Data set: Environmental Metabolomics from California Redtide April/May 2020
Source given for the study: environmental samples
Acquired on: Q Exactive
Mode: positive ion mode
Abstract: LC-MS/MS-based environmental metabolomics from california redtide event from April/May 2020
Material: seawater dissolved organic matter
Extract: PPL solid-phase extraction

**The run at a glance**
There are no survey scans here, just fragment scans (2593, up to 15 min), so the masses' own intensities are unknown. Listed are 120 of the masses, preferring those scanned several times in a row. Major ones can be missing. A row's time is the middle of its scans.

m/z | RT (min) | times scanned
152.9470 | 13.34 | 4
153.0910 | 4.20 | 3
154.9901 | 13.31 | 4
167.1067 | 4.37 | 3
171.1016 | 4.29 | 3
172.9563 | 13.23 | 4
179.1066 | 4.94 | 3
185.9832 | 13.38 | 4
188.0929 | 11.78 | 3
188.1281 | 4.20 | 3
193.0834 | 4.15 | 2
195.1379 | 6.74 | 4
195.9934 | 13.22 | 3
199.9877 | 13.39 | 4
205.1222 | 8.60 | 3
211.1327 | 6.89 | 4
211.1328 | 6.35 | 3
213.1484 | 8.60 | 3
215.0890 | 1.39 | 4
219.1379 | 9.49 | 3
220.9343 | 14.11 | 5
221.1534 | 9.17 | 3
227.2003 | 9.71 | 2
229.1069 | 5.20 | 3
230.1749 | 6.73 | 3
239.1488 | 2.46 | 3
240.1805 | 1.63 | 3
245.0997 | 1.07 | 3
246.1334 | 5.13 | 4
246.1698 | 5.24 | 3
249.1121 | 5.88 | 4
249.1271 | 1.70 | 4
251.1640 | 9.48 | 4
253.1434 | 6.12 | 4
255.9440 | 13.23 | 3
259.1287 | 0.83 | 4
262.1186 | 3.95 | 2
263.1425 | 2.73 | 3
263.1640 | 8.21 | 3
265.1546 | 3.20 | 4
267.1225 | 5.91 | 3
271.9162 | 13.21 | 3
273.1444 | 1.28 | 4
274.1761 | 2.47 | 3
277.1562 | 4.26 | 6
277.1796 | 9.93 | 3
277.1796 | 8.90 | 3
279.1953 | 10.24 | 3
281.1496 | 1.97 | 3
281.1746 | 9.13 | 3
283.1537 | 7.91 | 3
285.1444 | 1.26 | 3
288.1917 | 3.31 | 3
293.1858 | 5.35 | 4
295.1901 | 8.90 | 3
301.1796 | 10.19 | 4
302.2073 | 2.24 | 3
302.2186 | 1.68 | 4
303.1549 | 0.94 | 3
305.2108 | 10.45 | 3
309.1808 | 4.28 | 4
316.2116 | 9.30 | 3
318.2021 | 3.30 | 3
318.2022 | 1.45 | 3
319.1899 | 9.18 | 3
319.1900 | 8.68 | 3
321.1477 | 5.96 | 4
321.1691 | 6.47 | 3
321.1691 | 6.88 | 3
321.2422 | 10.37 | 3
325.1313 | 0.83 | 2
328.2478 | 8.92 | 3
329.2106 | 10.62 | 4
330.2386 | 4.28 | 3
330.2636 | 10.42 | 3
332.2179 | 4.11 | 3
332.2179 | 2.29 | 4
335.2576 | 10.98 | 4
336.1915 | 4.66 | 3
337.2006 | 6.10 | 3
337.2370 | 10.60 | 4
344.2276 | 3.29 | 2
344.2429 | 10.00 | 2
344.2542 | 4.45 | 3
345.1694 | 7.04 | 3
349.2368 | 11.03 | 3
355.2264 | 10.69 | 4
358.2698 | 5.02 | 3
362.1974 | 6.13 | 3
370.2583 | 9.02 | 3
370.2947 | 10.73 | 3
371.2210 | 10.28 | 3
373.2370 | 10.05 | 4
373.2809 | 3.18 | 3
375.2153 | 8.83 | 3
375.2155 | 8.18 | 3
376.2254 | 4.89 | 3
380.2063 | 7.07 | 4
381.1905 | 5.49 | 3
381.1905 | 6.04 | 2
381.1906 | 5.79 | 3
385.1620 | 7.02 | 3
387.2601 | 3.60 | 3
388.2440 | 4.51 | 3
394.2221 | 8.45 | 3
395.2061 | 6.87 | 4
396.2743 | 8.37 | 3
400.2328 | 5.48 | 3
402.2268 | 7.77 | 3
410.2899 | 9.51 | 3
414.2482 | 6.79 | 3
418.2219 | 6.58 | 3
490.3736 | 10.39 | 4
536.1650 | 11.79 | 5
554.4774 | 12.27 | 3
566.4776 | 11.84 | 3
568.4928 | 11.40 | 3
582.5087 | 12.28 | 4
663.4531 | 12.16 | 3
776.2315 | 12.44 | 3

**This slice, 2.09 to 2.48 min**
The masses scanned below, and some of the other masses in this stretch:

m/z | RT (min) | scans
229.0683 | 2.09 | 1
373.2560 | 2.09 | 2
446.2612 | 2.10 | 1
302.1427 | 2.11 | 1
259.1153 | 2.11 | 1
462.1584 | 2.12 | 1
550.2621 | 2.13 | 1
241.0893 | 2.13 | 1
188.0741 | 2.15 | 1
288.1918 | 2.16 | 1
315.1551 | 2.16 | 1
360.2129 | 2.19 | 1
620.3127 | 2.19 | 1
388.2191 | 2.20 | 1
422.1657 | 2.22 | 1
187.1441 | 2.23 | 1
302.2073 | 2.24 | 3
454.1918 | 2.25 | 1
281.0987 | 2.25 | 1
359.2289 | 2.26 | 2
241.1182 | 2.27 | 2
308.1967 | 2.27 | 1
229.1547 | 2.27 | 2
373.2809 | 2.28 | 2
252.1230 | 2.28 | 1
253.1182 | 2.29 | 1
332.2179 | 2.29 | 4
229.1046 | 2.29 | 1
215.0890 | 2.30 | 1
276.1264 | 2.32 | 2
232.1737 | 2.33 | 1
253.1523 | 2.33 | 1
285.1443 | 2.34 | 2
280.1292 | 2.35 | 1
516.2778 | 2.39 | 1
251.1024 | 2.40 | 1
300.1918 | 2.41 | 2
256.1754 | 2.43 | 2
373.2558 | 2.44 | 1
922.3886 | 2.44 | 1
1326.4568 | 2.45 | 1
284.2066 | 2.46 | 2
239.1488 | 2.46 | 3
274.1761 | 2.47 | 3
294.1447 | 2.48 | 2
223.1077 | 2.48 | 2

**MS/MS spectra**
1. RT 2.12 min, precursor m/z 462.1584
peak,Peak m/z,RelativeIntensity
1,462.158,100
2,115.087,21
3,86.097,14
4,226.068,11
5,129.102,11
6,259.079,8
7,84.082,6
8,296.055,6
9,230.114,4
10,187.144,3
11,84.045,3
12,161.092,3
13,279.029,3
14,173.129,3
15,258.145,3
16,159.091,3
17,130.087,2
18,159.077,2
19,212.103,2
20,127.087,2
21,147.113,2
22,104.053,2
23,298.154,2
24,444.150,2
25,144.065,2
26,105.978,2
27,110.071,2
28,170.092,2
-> The ion is C17H29NNaO12+. A better scan would help confirm this.

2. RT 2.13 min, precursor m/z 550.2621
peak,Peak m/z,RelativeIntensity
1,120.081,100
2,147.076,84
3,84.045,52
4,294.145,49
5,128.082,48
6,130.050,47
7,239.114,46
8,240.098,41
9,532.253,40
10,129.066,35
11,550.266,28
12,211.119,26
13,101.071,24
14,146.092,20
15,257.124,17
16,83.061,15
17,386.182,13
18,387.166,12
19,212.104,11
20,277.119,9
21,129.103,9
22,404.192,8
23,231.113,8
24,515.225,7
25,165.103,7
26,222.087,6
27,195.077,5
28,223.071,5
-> Ion C24H36N7O8+, likely [M+H]+ of C24H35N7O8; structure open. Estimated probability 0.90. Likely class: Polypeptides.
Peaks:
  83.061: C4H7N2+
  84.045: C4H6NO+
  101.071: C4H9N2O+
  120.081: C8H10N+
  128.082: C5H10N3O+
  129.066: C5H9N2O2+
  129.103: C6H13N2O+
  130.050: C5H8NO3+
  146.092: C5H12N3O2+
  147.076: C5H11N2O3+
  165.103: C9H13N2O+
  195.077: C9H11N2O3+
  211.119: C9H15N4O2+
  212.104: C9H14N3O3+
  222.087: C10H12N3O3+
  223.071: C10H11N2O4+
  231.113: C13H15N2O2+
  240.098: C10H14N3O4+
  294.145: C14H20N3O4+
  387.166: C19H23N4O5+ (loss of C5H13N3O3)
  404.192: C19H26N5O5+ (loss of C5H10N2O3)
  515.225: C24H31N6O7+ (loss of H2O + NH3)
  532.253: C24H34N7O7+ (loss of H2O)
  550.266: C24H36N7O8+ precursor
Candidates for C24H35N7O8 [M+H]+, with the chance of each:
  0.22 NC(=O)CCC(N)C(=O)NC(CCC(N)=O)C(=O)NC(CCC(N)=O)C(=O)NC(Cc1ccccc1)C(=O)O (in silico)
  0.78 not listed

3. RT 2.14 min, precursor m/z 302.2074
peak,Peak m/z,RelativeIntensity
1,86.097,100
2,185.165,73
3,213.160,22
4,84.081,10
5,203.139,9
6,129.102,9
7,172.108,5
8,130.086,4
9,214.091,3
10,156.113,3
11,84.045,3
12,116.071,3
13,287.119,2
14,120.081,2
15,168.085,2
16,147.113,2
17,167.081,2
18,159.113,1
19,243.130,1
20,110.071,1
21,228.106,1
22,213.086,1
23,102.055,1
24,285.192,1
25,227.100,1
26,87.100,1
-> Ion C14H28N3O4+, likely [M+H]+ of C14H27N3O4; structure open. Estimated probability 0.99.
Peaks:
  84.081: C5H10N+
  86.097: C5H12N+
  129.102: C6H13N2O+ (loss of C8H15NO3)
  130.086: C6H12NO2+ (loss of C8H16N2O2)
  172.108: C7H14N3O2+ (loss of C7H14O2)
  185.165: C10H21N2O+ (loss of C4H7NO3)
  203.139: C9H19N2O3+ (loss of C5H9NO)
  213.160: C11H21N2O2+ (loss of C3H7NO2)
Candidates for C14H27N3O4 [M+H]+, with the chance of each:
  0.06 Ile-Val-Ala, CCC(C)C(N)C(=O)NC(C(=O)NC(C)C(=O)O)C(C)C
  0.04 Leu-Val-Ala, CC(C)CC(N)C(=O)NC(C(=O)NC(C)C(=O)O)C(C)C
  0.90 not listed

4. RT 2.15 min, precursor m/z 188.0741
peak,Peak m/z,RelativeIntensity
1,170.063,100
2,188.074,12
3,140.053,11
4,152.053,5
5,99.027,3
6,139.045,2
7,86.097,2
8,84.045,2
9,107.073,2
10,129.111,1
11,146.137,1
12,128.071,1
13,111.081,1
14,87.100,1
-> Ion C8H14NO2S+, likely [M+H]+ of C8H13NO2S; structure open. Estimated probability 0.99. Likely class: Azoles.
Peaks:
  140.053: C7H10NS+ (loss of CH4O2)
  152.053: C8H10NS+ (loss of 2 H2O)
  170.063: C8H12NOS+ (loss of H2O)
  188.074: C8H14NO2S+ precursor

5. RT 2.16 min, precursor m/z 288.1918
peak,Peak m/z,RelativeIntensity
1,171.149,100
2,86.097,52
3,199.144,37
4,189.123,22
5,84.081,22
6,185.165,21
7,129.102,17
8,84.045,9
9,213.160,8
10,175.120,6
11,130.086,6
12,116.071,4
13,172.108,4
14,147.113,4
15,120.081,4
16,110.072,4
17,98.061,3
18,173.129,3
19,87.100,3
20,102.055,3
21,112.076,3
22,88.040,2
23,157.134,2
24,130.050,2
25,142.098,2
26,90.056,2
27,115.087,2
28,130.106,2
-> Ion C13H26N3O4+, likely [M+H]+ of C13H25N3O4; structure open. Estimated probability 0.97. Likely class: Polypeptides.
Peaks:
  84.045: C4H6NO+
  84.081: C5H10N+
  86.097: C5H12N+
  116.071: C5H10NO2+ (loss of C8H16N2O2)
  129.102: C6H13N2O+ (loss of C7H13NO3)
  130.086: C6H12NO2+ (loss of C7H14N2O2)
  171.149: C9H19N2O+ (loss of C4H7NO3)
  172.108: C7H14N3O2+ (loss of C6H12O2)
  185.165: C10H21N2O+ (loss of C3H5NO3)
  189.123: C8H17N2O3+ (loss of C5H9NO)
  199.144: C10H19N2O2+ (loss of C3H7NO2)
  213.160: C11H21N2O2+ (loss of C2H5NO2)

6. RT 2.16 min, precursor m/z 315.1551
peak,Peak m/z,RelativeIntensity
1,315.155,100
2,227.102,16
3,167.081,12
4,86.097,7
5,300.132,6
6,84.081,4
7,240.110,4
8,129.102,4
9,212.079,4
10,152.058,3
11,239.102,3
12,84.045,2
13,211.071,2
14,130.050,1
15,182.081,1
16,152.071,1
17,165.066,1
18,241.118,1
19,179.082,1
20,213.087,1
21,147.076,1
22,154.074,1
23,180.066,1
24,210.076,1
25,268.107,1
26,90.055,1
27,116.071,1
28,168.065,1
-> Best ion formula, uncertain: C14H23N2O6+. Estimated probability 0.58.
Peaks:
  84.045: C4H6NO+
  84.081: C5H10N+
  86.097: C5H12N+
  90.055: C3H8NO2+
  116.071: C5H10NO2+ (loss of C9H13NO4)
  129.102: C6H13N2O+ (loss of C8H10O5)
  130.050: C5H8NO3+ (loss of C9H15NO3)
  147.076: C5H11N2O3+ (loss of C9H12O3)
  152.058: C7H8N2O2+•
  152.071: C8H10NO2+ (loss of C6H13NO4)
  165.066: C8H9N2O2+ (loss of C6H14O4)
  167.081: C8H11N2O2+ (loss of C6H12O4)
  168.065: C8H10NO3+ (loss of C6H13NO3)
  179.082: C9H11N2O2+ (loss of C5H12O4)
  180.066: C9H10NO3+ (loss of C5H13NO3)
  182.081: C9H12NO3+ (loss of C5H11NO3)
  210.076: C10H12NO4+ (loss of C4H11NO2)
  211.071: C9H11N2O4+ (loss of C5H12O2)
  212.079: C9H12N2O4+•
  213.087: C9H13N2O4+ (loss of C5H10O2)
  227.102: C10H15N2O4+ (loss of C4H8O2)
  239.102: C11H15N2O4+ (loss of C3H8O2)
  240.110: C11H16N2O4+•
  241.118: C11H17N2O4+ (loss of C3H6O2)
  300.132: C13H20N2O6+•
  315.155: C14H23N2O6+ precursor

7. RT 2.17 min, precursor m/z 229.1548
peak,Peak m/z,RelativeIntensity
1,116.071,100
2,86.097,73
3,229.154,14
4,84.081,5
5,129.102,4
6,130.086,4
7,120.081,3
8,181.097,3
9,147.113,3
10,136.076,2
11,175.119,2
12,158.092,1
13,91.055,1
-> [M+H]+ of C11H20N2O3; a weak lead is H-Ile-Pro-OH, CCC(C)C(N)C(=O)N1CCCC1C(=O)O or something close to it. Estimated probability 0.51. Likely class: Carboxylic acids and derivatives.
Peaks:
  84.081: C5H10N+ (loss of C6H11NO3)
  86.097: C5H12N+ (loss of C6H9NO3)
  116.071: C5H10NO2+ (loss of C6H11NO)
  129.102: C6H13N2O+ (loss of C5H8O2)
  229.154: C11H21N2O3+ precursor
Candidates for C11H20N2O3 [M+H]+, with the chance of each:
  0.18 H-Ile-Pro-OH, CCC(C)C(N)C(=O)N1CCCC1C(=O)O
  0.14 Leucylproline, CC(C)CC(N)C(=O)N1CCCC1C(=O)O
  0.68 not listed

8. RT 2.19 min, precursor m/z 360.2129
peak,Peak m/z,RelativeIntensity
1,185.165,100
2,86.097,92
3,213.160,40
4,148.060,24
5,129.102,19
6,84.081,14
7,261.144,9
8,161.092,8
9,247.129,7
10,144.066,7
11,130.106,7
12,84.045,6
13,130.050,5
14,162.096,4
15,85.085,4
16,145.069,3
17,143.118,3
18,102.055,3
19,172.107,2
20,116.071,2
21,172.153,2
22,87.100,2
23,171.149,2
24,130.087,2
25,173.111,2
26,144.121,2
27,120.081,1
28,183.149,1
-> Ion C16H30N3O6+, likely [M+H]+ of C16H29N3O6; structure open. Estimated probability 0.98. Likely class: Polypeptides.
Peaks:
  84.045: C4H6NO+
  84.081: C5H10N+
  86.097: C5H12N+
  129.102: C6H13N2O+
  130.050: C5H8NO3+
  144.066: C6H10NO3+
  148.060: C5H10NO4+
  161.092: C6H13N2O3+ (loss of C10H17NO3)
  185.165: C10H21N2O+ (loss of C6H9NO5)
  213.160: C11H21N2O2+ (loss of C5H9NO4)
  247.129: C10H19N2O5+ (loss of C6H11NO)
  261.144: C11H21N2O5+ (loss of C5H9NO)
Candidates for C16H29N3O6 [M+H]+, with the chance of each:
  0.18 Leu-Val-Glu, CC(C)CC(N)C(=O)NC(C(=O)NC(CCC(=O)O)C(=O)O)C(C)C
  0.09 Ile-Val-Glu, CCC(C)C(N)C(=O)NC(C(=O)NC(CCC(=O)O)C(=O)O)C(C)C
  0.04 Val-Leu-Glu, CC(C)CC(NC(=O)C(N)C(C)C)C(=O)NC(CCC(=O)O)C(=O)O
  0.69 not listed

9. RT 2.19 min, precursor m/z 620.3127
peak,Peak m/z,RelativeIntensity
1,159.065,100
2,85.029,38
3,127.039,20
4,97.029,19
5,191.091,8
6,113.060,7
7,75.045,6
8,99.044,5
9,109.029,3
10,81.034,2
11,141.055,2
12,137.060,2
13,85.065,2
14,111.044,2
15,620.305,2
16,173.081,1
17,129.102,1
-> Formula candidates: C25H50NO16+ 0.61; C36H47NO6P+ 0.20. The first would be C25H46O16 as [M+NH4]+. Assuming C25H50NO16+: assigned product ions: 191.091 C8H15O5+, 159.065 C7H11O4+, 127.039 C6H7O3+, 113.060 C6H9O2+, 99.044 C5H7O2+, 97.029 C5H5O2+, 85.029 C4H5O2+, 75.045 C3H7O2+. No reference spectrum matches.

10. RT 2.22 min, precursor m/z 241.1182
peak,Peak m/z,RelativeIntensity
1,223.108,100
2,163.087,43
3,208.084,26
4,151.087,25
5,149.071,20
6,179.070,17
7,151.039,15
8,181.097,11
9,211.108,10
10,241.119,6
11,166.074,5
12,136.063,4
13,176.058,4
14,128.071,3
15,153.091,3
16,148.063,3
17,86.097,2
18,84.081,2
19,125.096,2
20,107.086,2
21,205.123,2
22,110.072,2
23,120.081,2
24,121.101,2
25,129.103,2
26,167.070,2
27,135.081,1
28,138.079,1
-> Ion C11H17N2O4+, likely [M+H]+ of C11H16N2O4; structure open. Estimated probability 0.98. Likely class: Benzene and substituted derivatives.
Peaks:
  149.071: C8H9N2O+ (loss of C3H8O3)
  151.039: C8H7O3+ (loss of C3H10N2O)
  151.087: C8H11N2O+ (loss of C3H6O3)
  163.087: C9H11N2O+ (loss of C2H6O3)
  179.070: C10H11O3+ (loss of CH6N2O)
  181.097: C9H13N2O2+ (loss of C2H4O2)
  208.084: C10H12N2O3+•
  211.108: C10H15N2O3+ (loss of CH2O)
  223.108: C11H15N2O3+ (loss of H2O)
  241.119: C11H17N2O4+ precursor

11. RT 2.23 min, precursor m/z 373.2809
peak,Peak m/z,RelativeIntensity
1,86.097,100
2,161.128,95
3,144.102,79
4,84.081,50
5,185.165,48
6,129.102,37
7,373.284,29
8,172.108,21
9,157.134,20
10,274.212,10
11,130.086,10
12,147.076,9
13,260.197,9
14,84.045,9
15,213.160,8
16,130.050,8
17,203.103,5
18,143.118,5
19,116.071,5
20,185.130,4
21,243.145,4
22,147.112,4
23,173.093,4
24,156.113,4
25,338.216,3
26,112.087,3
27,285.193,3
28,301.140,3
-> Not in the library, but it fragments like leucylvalyllysine (CC(C)CC(N)C(=O)NC(C(=O)NC(CCCCN)C(=O)O)C(C)C) offset by +14.0157 = +CH2. (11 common, 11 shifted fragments) Likely C18H36N4O4, observed as [M+H]+. The scaffold is a hypothesis.
Peaks:
  84.045: C4H6NO+
  84.081: C5H10N+
  86.097: C5H12N+
  116.071: C5H10NO2+
  129.102: C6H13N2O+
  130.050: C5H8NO3+
  130.086: C6H12NO2+
  143.118: C7H15N2O+
  144.102: C7H14NO2+
  147.076: C5H11N2O3+
  147.112: C6H15N2O2+
  161.128: C7H17N2O2+
  173.093: C7H13N2O3+
  185.165: C10H21N2O+ (loss of C8H16N2O3)
  213.160: C11H21N2O2+ (loss of C7H16N2O2)
  260.197: C12H26N3O3+ (loss of C6H11NO)
  274.212: C13H28N3O3+ (loss of C5H9NO)
  373.284: C18H37N4O4+ precursor

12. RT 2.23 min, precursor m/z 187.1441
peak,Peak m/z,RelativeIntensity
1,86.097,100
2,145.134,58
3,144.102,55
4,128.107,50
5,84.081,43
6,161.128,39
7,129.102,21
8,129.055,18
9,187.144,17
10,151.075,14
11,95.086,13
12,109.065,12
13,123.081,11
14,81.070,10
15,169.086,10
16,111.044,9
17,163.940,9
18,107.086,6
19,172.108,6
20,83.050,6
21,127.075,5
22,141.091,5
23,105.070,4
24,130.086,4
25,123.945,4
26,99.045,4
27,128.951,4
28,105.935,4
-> Ion C9H19N2O2+, likely [M+H]+ of C9H18N2O2; structure open. Estimated probability 0.84.
Peaks:
  81.070: C6H9+ (loss of C3H10N2O2)
  83.050: C5H7O+ (loss of C4H12N2O)
  84.081: C5H10N+ (loss of C4H9NO2)
  86.097: C5H12N+ (loss of C4H7NO2)
  95.086: C7H11+ (loss of C2H8N2O2)
  105.070: C8H9+
  107.086: C8H11+
  109.065: C7H9O+
  123.081: C8H11O+
  127.075: C7H11O2+ (loss of C2H8N2)
  128.107: C7H14NO+ (loss of C2H5NO)
  129.102: C6H13N2O+ (loss of C3H6O)
  130.086: C6H12NO2+ (loss of C3H7N)
  141.091: C8H13O2+ (loss of CH6N2)
  144.102: C7H14NO2+ (loss of C2H5N)
  145.134: C7H17N2O+ (loss of C2H2O)
  161.128: C7H17N2O2+ (loss of C2H2)
  187.144: C9H19N2O2+ precursor
Candidates for C9H18N2O2 [M+H]+, with the chance of each:
  0.27 N-(5-acetamidopentyl)acetamide, CC(=O)NCCCCCNC(C)=O
  0.73 not listed

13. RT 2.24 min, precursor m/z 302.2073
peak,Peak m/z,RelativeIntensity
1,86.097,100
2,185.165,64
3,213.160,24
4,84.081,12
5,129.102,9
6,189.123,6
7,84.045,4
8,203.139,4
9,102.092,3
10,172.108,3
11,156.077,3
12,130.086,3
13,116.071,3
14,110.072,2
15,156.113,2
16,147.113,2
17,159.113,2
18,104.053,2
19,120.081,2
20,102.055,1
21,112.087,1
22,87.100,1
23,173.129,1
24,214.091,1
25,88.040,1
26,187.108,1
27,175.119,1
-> Ion C14H28N3O4+, likely [M+H]+ of C14H27N3O4; structure open. Estimated probability 0.98. Likely class: Polypeptides.
Peaks:
  84.081: C5H10N+
  86.097: C5H12N+
  129.102: C6H13N2O+ (loss of C8H15NO3)
  185.165: C10H21N2O+ (loss of C4H7NO3)
  189.123: C8H17N2O3+ (loss of C6H11NO)
  213.160: C11H21N2O2+ (loss of C3H7NO2)

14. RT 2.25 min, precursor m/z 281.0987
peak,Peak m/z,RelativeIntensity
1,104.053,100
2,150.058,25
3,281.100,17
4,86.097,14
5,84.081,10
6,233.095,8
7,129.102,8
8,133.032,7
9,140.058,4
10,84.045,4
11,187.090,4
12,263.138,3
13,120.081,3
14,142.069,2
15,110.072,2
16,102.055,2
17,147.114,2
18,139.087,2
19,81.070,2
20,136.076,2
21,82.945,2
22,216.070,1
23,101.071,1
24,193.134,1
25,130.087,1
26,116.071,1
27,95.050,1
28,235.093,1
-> Likely H-met-met-oh, CSCCC(N)C(=O)NC(CCSC)C(=O)O or a close isomer (C10H20N2O3S2, [M+H]+). Estimated probability 0.74. Likely class: Carboxylic acids and derivatives.
Peaks:
  84.045: C4H6NO+ (loss of C6H15NO2S2)
  84.081: C5H10N+ (loss of C5H11NO3S2)
  86.097: C5H12N+ (loss of C5H9NO3S2)
  104.053: C4H10NS+ (loss of C6H11NO3S)
  129.102: C6H13N2O+ (loss of C4H8O2S2)
  133.032: C5H9O2S+ (loss of C5H12N2OS)
  150.058: C5H12NO2S+ (loss of C5H9NOS)
  233.095: C9H17N2O3S+ (loss of CH4S)
  281.100: C10H21N2O3S2+ precursor

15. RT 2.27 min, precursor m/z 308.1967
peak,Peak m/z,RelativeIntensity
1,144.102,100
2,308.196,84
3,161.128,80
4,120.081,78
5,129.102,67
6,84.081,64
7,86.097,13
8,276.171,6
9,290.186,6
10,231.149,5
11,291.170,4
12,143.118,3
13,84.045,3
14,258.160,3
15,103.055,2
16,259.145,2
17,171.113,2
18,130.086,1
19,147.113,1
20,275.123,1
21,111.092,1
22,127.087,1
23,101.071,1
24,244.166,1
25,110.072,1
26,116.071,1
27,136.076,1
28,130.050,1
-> Ion C16H26N3O3+, likely [M+H]+ of C16H25N3O3; structure open. Estimated probability 0.96. Likely class: Carboxylic acids and derivatives.
Peaks:
  84.081: C5H10N+
  86.097: C5H12N+
  120.081: C8H10N+ (loss of C8H16N2O3)
  129.102: C6H13N2O+ (loss of C10H13NO2)
  144.102: C7H14NO2+ (loss of C9H12N2O)
  161.128: C7H17N2O2+ (loss of C9H9NO)
  231.149: C14H19N2O+ (loss of C2H7NO2)
  276.171: C15H22N3O2+ (loss of CH4O)
  290.186: C16H24N3O2+ (loss of H2O)
  291.170: C16H23N2O3+ (loss of NH3)
  308.196: C16H26N3O3+ precursor
Candidates for C16H25N3O3 [M+H]+, with the chance of each:
  0.16 COC(=O)C(CCCCN)NC(=O)C(N)Cc1ccccc1 (in silico)
  0.84 not listed

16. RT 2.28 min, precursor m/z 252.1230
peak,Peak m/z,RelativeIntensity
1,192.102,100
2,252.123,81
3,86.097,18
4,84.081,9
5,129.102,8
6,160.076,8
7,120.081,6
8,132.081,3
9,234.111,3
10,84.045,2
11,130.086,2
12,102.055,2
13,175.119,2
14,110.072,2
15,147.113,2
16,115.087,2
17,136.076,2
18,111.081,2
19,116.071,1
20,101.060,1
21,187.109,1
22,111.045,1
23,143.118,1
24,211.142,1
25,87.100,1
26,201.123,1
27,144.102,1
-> Ion C13H18NO4+, likely [M+H]+ of C13H17NO4; structure open. Estimated probability 0.94.
Peaks:
  84.081: C5H10N+ (loss of C8H8O4)
  86.097: C5H12N+ (loss of C8H6O4)
  120.081: C8H10N+ (loss of C5H8O4)
  160.076: C10H10NO+ (loss of C3H8O3)
  192.102: C11H14NO2+ (loss of C2H4O2)
  252.123: C13H18NO4+ precursor

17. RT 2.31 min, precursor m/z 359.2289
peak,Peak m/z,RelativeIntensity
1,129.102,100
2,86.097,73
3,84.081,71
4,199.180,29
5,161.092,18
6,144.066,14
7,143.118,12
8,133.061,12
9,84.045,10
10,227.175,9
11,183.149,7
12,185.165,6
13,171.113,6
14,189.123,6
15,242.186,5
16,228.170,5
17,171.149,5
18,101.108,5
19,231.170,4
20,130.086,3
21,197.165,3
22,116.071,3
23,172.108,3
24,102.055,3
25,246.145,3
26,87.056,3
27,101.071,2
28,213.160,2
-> Ion C16H31N4O5+, likely [M+H]+ of C16H30N4O5; structure open. Estimated probability 0.94. Likely class: Polypeptides.
Peaks:
  84.045: C4H6NO+
  84.081: C5H10N+
  86.097: C5H12N+
  101.108: C5H13N2+
  129.102: C6H13N2O+
  133.061: C4H9N2O3+
  143.118: C7H15N2O+
  144.066: C6H10NO3+
  161.092: C6H13N2O3+ (loss of C10H18N2O2)
  171.113: C8H15N2O2+ (loss of C8H16N2O3)
  171.149: C9H19N2O+ (loss of C7H12N2O4)
  183.149: C10H19N2O+ (loss of C6H12N2O4)
  185.165: C10H21N2O+ (loss of C6H10N2O4)
  189.123: C8H17N2O3+ (loss of C8H14N2O2)
  199.180: C11H23N2O+ (loss of C5H8N2O4)
  227.175: C12H23N2O2+ (loss of C4H8N2O3)
  228.170: C11H22N3O2+ (loss of C5H9NO3)
  231.170: C11H23N2O3+ (loss of C5H8N2O2)
  242.186: C12H24N3O2+ (loss of C4H7NO3)

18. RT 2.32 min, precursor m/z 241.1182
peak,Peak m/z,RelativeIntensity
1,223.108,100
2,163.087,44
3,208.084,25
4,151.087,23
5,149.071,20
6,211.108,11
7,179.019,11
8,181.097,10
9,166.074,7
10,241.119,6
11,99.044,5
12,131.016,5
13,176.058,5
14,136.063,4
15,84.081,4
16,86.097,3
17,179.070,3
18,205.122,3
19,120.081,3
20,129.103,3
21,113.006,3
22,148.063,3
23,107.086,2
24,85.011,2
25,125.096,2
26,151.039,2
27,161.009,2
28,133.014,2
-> Ion C11H17N2O4+, likely [M+H]+ of C11H16N2O4; structure open. Estimated probability 0.98. Likely class: Benzene and substituted derivatives.
Peaks:
  99.044: C5H7O2+ (loss of C6H10N2O2)
  149.071: C8H9N2O+ (loss of C3H8O3)
  151.087: C8H11N2O+ (loss of C3H6O3)
  163.087: C9H11N2O+ (loss of C2H6O3)
  181.097: C9H13N2O2+ (loss of C2H4O2)
  208.084: C10H12N2O3+•
  211.108: C10H15N2O3+ (loss of CH2O)
  223.108: C11H15N2O3+ (loss of H2O)
  241.119: C11H17N2O4+ precursor

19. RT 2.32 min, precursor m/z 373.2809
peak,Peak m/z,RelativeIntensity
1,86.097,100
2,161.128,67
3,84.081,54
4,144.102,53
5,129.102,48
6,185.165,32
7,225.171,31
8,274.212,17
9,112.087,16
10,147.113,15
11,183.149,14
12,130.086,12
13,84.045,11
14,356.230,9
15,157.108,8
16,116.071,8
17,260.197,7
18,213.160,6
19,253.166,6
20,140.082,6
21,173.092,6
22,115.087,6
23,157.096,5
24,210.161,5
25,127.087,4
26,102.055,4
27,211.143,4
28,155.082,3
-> Elutes with scan 12, and the two masses fit one molecule, C9H18N2O2, as [M+H]+ there and [2M+H]+ here. That would make the ion C18H37N4O4+.
Peaks:
  84.045: C4H6NO+
  84.081: C5H10N+
  86.097: C5H12N+
  112.087: C5H10N3+
  115.087: C5H11N2O+
  116.071: C5H10NO2+
  127.087: C6H11N2O+
  129.102: C6H13N2O+
  130.086: C6H12NO2+
  140.082: C6H10N3O+
  144.102: C7H14NO2+
  147.113: C6H15N2O2+
  157.096: C7H13N2O2+
  157.108: C6H13N4O+
  161.128: C7H17N2O2+
  173.092: C7H13N2O3+
  183.149: C10H19N2O+ (loss of C8H18N2O3)
  185.165: C10H21N2O+ (loss of C8H16N2O3)
  210.161: C11H20N3O+ (loss of C7H17NO3)
  213.160: C11H21N2O2+ (loss of C7H16N2O2)
  225.171: C11H21N4O+ (loss of C7H16O3)
  260.197: C12H26N3O3+ (loss of C6H11NO)
  274.212: C13H28N3O3+ (loss of C5H9NO)

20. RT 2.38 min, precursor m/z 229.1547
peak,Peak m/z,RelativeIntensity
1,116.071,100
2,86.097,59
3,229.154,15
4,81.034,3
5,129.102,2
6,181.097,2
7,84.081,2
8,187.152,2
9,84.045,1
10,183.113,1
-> [M+H]+ of C11H20N2O3; a weak lead is H-Ile-Pro-OH, CCC(C)C(N)C(=O)N1CCCC1C(=O)O or something close to it. Estimated probability 0.51. Likely class: Carboxylic acids and derivatives.
Peaks:
  86.097: C5H12N+ (loss of C6H9NO3)
  116.071: C5H10NO2+ (loss of C6H11NO)
  229.154: C11H21N2O3+ precursor
Candidates for C11H20N2O3 [M+H]+, with the chance of each:
  0.18 H-Ile-Pro-OH, CCC(C)C(N)C(=O)N1CCCC1C(=O)O
  0.14 Leucylproline, CC(C)CC(N)C(=O)N1CCCC1C(=O)O
  0.68 not listed

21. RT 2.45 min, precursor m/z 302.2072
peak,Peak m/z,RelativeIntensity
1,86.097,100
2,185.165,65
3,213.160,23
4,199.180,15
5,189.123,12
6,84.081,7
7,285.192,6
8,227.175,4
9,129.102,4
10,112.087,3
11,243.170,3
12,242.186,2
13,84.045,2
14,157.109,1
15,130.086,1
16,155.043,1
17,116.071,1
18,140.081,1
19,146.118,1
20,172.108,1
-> Ion C14H28N3O4+, likely [M+H]+ of C14H27N3O4; structure open. Estimated probability 1.00. Likely class: Polypeptides.
Peaks:
  84.081: C5H10N+
  86.097: C5H12N+
  129.102: C6H13N2O+ (loss of C8H15NO3)
  185.165: C10H21N2O+ (loss of C4H7NO3)
  189.123: C8H17N2O3+ (loss of C6H11NO)
  199.180: C11H23N2O+ (loss of C3H5NO3)
  213.160: C11H21N2O2+ (loss of C3H7NO2)
  227.175: C12H23N2O2+ (loss of C2H5NO2)

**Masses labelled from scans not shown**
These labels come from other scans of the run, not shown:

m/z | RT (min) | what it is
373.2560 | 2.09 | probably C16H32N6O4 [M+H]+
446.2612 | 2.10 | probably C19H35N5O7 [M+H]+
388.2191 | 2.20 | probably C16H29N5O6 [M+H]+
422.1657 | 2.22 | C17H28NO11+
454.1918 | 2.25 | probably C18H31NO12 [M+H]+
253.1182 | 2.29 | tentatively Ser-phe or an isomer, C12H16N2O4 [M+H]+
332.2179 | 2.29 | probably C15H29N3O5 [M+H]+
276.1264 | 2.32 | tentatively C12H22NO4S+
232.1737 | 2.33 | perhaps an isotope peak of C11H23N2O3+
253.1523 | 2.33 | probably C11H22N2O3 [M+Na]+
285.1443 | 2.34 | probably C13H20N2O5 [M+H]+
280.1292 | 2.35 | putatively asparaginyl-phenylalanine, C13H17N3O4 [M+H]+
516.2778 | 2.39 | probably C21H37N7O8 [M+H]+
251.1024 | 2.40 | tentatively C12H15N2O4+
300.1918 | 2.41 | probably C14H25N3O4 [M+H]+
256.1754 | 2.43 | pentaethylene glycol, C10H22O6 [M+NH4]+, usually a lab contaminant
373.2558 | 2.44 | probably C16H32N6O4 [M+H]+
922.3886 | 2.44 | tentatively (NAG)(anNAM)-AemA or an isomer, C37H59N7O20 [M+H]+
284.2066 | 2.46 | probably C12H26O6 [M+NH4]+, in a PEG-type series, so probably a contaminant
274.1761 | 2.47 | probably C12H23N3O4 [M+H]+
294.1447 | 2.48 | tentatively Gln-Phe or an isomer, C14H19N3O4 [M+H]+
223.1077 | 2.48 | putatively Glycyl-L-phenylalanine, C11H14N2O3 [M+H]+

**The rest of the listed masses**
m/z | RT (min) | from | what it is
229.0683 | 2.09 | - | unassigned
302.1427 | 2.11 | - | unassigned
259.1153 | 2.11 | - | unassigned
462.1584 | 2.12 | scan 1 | probably C17H29NNaO12+
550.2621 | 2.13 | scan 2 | probably C24H35N7O8 [M+H]+
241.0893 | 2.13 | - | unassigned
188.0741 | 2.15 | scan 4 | probably C8H13NO2S [M+H]+
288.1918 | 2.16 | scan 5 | probably C13H25N3O4 [M+H]+
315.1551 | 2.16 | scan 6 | tentatively C14H23N2O6+
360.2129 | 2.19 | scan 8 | probably C16H29N3O6 [M+H]+
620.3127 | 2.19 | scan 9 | unassigned
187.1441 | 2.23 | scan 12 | probably C9H18N2O2 [M+H]+
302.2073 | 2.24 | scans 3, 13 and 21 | probably C14H27N3O4 [M+H]+
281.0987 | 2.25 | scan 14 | likely H-met-met-oh or an isomer, C10H20N2O3S2 [M+H]+
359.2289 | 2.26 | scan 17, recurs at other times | probably C16H30N4O5 [M+H]+ (perhaps background, or a peak's tail)
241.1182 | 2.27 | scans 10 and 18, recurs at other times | probably C11H16N2O4 [M+H]+ (perhaps background, or a peak's tail)
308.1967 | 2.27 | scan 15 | probably C16H25N3O3 [M+H]+
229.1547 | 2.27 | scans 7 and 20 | tentatively H-Ile-Pro-OH or an isomer, C11H20N2O3 [M+H]+
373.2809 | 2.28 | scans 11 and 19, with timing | probably [2M+H]+ of the molecule that gives 187.1441 (C9H18N2O2)
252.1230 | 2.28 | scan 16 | probably C13H17NO4 [M+H]+
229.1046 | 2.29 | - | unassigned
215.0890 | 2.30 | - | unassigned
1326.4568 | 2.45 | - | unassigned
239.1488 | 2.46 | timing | probably [M+H]+ of the molecule that gives 256.1754 (pentaethylene glycol), usually a lab contaminant

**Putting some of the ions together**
- At 2.23 min, 2 masses probably come from one molecule, C9H18N2O2: 187.1441 [M+H]+ and 373.2809 [2M+H]+.
- At 2.43 min, 2 masses probably come from one molecule, pentaethylene glycol (C10H22O6), usually a lab contaminant: 256.1754 [M+NH4]+ and 239.1488 [M+H]+.